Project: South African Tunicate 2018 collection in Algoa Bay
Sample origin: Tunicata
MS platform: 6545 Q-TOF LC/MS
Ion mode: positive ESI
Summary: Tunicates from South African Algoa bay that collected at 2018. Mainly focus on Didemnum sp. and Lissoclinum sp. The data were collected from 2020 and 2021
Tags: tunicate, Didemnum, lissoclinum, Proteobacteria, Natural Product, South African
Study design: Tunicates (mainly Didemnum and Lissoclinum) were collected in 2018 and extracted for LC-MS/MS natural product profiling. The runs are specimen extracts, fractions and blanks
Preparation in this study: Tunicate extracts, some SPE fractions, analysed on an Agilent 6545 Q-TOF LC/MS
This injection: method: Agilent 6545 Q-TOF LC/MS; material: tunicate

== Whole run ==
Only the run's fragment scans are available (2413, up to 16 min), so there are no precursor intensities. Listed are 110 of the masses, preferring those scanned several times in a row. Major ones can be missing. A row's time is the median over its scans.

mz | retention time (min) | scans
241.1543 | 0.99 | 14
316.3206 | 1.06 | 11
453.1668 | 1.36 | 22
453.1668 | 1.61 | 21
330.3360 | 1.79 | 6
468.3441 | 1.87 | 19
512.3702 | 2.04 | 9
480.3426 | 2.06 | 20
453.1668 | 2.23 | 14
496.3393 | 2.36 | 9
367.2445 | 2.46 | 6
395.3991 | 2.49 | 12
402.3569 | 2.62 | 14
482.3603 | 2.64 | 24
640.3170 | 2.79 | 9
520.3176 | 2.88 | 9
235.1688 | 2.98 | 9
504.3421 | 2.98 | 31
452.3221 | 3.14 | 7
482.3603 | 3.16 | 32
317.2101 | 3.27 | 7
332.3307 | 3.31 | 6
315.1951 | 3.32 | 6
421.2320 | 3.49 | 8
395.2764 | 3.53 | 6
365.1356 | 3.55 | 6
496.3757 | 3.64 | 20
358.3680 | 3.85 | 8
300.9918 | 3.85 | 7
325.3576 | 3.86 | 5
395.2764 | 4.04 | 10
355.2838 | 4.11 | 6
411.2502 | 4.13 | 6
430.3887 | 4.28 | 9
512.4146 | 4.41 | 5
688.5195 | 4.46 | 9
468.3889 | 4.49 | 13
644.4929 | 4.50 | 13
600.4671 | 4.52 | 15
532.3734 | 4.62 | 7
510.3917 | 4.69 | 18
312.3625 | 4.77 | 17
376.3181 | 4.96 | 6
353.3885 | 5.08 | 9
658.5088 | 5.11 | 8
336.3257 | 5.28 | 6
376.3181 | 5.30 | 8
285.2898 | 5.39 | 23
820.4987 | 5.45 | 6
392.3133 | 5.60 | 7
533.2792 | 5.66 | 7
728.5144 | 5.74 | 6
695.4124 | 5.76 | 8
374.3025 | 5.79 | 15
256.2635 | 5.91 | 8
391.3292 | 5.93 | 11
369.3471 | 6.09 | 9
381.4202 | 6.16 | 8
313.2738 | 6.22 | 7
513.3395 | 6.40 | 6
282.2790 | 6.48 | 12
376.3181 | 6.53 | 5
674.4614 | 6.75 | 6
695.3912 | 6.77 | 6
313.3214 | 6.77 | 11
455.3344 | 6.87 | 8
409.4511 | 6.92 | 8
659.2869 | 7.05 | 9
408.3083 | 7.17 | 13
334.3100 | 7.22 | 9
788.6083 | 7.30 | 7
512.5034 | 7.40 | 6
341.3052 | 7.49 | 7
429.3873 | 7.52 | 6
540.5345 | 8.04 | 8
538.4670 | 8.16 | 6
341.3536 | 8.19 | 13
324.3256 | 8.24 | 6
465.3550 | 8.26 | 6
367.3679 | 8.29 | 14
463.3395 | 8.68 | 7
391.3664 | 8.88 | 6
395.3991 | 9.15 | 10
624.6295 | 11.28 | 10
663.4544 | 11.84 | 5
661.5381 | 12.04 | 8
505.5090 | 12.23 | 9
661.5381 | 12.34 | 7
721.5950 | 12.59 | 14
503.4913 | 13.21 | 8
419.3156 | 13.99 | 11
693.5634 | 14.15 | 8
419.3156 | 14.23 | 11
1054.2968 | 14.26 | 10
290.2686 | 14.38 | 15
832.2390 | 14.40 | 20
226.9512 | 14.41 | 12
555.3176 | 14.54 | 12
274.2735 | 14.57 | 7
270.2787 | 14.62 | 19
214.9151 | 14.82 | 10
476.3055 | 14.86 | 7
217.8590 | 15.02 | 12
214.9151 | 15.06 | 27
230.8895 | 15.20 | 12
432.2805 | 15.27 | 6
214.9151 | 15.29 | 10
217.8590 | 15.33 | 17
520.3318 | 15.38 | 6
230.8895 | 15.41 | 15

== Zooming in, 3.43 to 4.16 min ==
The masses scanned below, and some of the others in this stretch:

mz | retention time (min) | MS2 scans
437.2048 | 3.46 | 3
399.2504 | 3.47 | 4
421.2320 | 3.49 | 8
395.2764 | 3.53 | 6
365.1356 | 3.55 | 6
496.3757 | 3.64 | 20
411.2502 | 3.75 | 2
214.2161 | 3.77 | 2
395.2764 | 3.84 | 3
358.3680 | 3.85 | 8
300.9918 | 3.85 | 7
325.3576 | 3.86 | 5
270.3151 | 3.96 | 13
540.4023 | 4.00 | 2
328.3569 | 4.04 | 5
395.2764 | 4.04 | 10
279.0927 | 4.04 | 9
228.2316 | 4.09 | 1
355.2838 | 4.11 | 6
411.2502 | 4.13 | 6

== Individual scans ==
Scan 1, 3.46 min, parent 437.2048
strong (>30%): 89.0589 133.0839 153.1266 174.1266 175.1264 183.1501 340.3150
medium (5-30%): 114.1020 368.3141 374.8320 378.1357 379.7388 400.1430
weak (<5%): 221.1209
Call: Low-mass fragments fit 174.1266 C12H16N+, 114.1020 C5H12N3+, 89.0589 C4H9O2+.

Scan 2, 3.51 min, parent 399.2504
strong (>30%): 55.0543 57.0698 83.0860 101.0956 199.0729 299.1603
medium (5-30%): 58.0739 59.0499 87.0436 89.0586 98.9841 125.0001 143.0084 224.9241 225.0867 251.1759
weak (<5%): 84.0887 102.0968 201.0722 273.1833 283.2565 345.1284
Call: C18H39O7P, seen as [M+H]+. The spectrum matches Tri(butoxyethyl)phosphate, CCCCOCCOP(=O)(OCCOCCCC)OCCOCCCC (MSI level 2). A positional isomer or stereoisomer could give the same spectrum.
Fragment ions: m/z 55.0543 C4H7+; m/z 57.0698 C4H9+; m/z 59.0499 C3H7O+; m/z 83.0860 C6H11+; m/z 98.9841 H4O4P+; m/z 101.0956 C6H13O+; m/z 125.0001 C2H6O4P+; m/z 199.0729 C6H16O5P+; m/z 299.1603 C12H28O6P+ (C6H12O lost)

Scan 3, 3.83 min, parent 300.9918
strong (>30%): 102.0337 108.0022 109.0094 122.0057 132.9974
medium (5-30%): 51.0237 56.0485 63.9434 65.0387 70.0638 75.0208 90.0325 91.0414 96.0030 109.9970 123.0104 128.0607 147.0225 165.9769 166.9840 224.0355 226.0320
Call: Likely formula C14H8N2S3 ([M+H]+, ion C14H9N2S3+).
Fragment ions: m/z 51.0237 C4H3+; m/z 91.0414 C6H5N+•; m/z 96.0030 C5H4S+•; m/z 102.0337 C7H4N+ (C7H5NS3 lost); m/z 108.0022 C6H4S+•; m/z 122.0057 C6H4NS+ (C8H5NS2 lost); m/z 165.9769 C7H4NS2+ (C7H5NS lost)

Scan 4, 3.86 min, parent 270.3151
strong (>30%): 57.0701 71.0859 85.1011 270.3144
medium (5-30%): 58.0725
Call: The ion is C18H40N+.
Fragment ions: m/z 57.0701 C4H9+; m/z 71.0859 C5H11+ (C13H29N lost); m/z 85.1011 C6H13+ (C12H27N lost); m/z 270.3144 C18H40N+ (precursor)

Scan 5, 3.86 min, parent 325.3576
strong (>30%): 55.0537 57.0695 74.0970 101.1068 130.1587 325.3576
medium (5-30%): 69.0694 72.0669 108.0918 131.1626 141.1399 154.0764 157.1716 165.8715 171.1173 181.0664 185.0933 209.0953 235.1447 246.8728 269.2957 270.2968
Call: Likely formula C21H44N2 ([M+H]+, ion C21H45N2+).
Fragment ions: m/z 55.0537 C4H7+; m/z 57.0695 C4H9+; m/z 69.0694 C5H9+; m/z 74.0970 C4H12N+; m/z 101.1068 C5H13N2+; m/z 130.1587 C8H20N+ (C13H25N lost); m/z 269.2957 C17H37N2+ (C4H8 lost); m/z 325.3576 C21H45N2+ (precursor)

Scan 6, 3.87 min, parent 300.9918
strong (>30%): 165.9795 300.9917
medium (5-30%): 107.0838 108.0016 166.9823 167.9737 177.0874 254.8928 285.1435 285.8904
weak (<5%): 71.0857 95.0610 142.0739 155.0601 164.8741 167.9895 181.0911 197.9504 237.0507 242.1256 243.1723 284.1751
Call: The ion is C14H9N2S3+. A better scan would help confirm this.

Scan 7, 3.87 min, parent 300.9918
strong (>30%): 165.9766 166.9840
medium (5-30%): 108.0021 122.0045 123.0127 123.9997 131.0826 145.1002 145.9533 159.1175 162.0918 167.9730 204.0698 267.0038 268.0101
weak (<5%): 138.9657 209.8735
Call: The ion is C14H9N2S3+. A better scan would help confirm this.

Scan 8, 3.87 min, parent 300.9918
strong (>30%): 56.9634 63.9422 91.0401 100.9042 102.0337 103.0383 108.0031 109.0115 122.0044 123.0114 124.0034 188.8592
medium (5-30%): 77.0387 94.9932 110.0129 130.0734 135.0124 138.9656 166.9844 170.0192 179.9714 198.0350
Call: The ion is C14H9N2S3+. A better scan would help confirm this.

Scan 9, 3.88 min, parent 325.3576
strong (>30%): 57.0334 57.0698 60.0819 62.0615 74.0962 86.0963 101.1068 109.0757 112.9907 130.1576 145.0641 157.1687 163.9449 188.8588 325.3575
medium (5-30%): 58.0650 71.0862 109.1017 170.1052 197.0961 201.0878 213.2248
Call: The ion is C21H45N2+. A better scan would help confirm this.

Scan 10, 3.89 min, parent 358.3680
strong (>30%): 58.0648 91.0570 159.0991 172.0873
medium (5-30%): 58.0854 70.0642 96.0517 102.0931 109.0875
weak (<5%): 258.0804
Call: Best ion formula, uncertain: C22H48NO2+.

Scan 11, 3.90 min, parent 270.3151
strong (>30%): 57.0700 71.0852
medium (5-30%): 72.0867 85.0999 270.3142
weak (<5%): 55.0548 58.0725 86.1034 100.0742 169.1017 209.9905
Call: The ion is C18H40N+. A better scan would help confirm this.
Fragment ions: m/z 57.0700 C4H9+; m/z 71.0852 C5H11+ (C13H29N lost); m/z 270.3142 C18H40N+ (precursor)

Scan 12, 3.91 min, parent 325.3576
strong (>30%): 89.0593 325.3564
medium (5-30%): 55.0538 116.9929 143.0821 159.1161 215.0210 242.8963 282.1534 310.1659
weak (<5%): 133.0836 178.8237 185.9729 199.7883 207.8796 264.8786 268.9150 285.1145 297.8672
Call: The ion is C21H45N2+. A better scan would help confirm this.

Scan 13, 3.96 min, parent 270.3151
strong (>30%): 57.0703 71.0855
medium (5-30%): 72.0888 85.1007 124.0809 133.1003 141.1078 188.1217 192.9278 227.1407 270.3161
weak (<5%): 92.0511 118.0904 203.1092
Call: Best ion formula, uncertain: C18H40N+. Class: Organonitrogen compounds. A better scan would help confirm this.
Fragment ions: m/z 57.0703 C4H9+; m/z 71.0855 C5H11+ (C13H29N lost); m/z 85.1007 C6H13+ (C12H27N lost); m/z 270.3161 C18H40N+ (precursor)

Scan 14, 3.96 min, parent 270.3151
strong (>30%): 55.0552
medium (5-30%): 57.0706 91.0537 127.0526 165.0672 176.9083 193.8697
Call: Best ion formula, uncertain: C18H40N+.

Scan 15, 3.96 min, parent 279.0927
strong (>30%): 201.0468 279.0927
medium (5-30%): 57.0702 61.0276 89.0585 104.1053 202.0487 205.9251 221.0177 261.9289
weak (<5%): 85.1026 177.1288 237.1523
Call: [M+H]+ of C18H15OP; a weak lead is Triphenylphosphine oxide, O=P(c1ccccc1)(c1ccccc1)c1ccccc1 or something close to it.

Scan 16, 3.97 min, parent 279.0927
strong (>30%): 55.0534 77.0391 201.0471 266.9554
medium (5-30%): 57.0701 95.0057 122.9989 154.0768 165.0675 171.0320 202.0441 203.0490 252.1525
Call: Triphenylphosphine oxide, O=P(c1ccccc1)(c1ccccc1)c1ccccc1; C18H15OP, [M+H]+. No standard was run.

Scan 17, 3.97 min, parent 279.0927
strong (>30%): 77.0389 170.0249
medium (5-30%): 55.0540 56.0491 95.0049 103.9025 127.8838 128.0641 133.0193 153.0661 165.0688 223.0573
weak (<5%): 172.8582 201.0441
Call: The ion is C18H16OP+.

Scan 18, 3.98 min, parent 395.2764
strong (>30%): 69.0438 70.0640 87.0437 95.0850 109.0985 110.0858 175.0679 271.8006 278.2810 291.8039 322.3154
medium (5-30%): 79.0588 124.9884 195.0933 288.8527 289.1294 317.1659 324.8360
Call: Low-mass fragments fit 95.0850 C7H11+, 87.0437 C4H7O2+, 69.0438 C3H5N2+.

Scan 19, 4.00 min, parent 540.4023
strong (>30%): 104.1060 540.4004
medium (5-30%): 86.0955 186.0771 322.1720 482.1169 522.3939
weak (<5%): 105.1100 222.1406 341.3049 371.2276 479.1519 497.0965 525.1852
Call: Best ion formula, uncertain: C27H59NO7P+.
Structure candidates, most likely first: 0.26 CCCCCCCCCCCCCCCCCCOCC(COOP(=O)([O-])OCC[N+](C)(C)C)OC as [M+H]+; 0.14 CCCCCCCCCCCCCCCCCCOCC(COOP(=O)(O)OCC[N+](C)(C)C)OC as [M]+; 0.60 not listed
Fragment ions: m/z 86.0955 C5H12N+; m/z 104.1060 C5H14NO+; m/z 341.3049 C21H41O3+; m/z 522.3939 C27H57NO6P+ (H2O lost); m/z 540.4004 C27H59NO7P+ (precursor)

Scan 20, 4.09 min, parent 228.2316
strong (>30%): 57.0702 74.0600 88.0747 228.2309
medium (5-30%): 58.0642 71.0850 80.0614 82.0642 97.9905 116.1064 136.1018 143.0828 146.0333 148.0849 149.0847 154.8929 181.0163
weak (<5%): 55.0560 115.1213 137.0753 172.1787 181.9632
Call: [M+H]+ of C14H29NO; a weak lead is Tetradecanamide, CCCCCCCCCCCCCC(N)=O or something close to it.
Structure candidates for C14H29NO [M+H]+, most likely first: 0.43 Tetradecanamide, CCCCCCCCCCCCCC(N)=O; 0.04 4-decylmorpholine, CCCCCCCCCCN1CCOCC1; 0.03 NN-Dimethyllauramide, CCCCCCCCCCCC(=O)N(C)C; 0.50 not listed
Fragment ions: m/z 57.0702 C4H9+ (C10H21NO lost); m/z 58.0642 C3H8N+ (C11H22O lost); m/z 71.0850 C5H11+ (C9H19NO lost); m/z 74.0600 C3H8NO+ (C11H22 lost); m/z 82.0642 C5H8N+; m/z 88.0747 C4H10NO+ (C10H20 lost); m/z 116.1064 C6H14NO+ (C8H16 lost); m/z 228.2309 C14H30NO+ (precursor)

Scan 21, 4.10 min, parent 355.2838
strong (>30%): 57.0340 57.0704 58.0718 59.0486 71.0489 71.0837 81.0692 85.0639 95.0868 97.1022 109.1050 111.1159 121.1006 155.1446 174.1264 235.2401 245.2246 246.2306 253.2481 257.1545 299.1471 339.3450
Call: Best ion formula, uncertain: C21H39O4+.

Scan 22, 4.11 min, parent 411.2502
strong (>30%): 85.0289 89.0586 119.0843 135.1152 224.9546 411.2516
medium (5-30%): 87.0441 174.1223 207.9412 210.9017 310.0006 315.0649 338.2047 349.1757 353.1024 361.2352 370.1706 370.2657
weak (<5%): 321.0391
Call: Best ion formula, uncertain: C24H36NaO4+. A better scan would help confirm this.

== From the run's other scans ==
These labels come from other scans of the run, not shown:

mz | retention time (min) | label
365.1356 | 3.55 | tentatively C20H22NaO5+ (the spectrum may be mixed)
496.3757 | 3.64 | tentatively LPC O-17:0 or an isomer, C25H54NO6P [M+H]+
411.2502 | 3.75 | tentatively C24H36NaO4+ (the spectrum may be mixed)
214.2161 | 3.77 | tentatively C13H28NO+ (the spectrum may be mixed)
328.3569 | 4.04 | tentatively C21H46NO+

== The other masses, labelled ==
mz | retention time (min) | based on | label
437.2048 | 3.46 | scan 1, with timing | probably [M+K]+ of the molecule that gives 399.2504 (putatively Tri(butoxyethyl)phosphate), usually a lab contaminant
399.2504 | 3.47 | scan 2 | putatively Tri(butoxyethyl)phosphate, C18H39O7P [M+H]+, usually a lab contaminant
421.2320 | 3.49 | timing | probably [M+Na]+ of the molecule that gives 399.2504 (putatively Tri(butoxyethyl)phosphate), usually a lab contaminant
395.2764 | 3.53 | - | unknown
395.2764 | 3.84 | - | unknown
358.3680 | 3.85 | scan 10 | tentatively C22H48NO2+
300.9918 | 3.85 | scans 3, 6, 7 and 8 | probably C14H8N2S3 [M+H]+
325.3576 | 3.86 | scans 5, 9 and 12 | probably C21H44N2 [M+H]+
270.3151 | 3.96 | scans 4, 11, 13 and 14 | C18H40N+
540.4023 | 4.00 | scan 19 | tentatively C27H59NO7P+
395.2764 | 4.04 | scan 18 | unknown
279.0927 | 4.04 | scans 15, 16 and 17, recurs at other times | likely Triphenylphosphine oxide, C18H15OP [M+H]+, usually a lab contaminant (perhaps background, or a peak's tail)
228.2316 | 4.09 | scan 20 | tentatively Tetradecanamide or an isomer, C14H29NO [M+H]+, usually a lab contaminant
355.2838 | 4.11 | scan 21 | tentatively C21H39O4+
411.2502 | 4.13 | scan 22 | tentatively C24H36NaO4+

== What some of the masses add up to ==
- At 3.47 min, 3 masses probably come from one molecule, putatively Tri(butoxyethyl)phosphate (C18H39O7P), usually a lab contaminant: 399.2504 [M+H]+, 421.2320 [M+Na]+ and 437.2048 [M+K]+.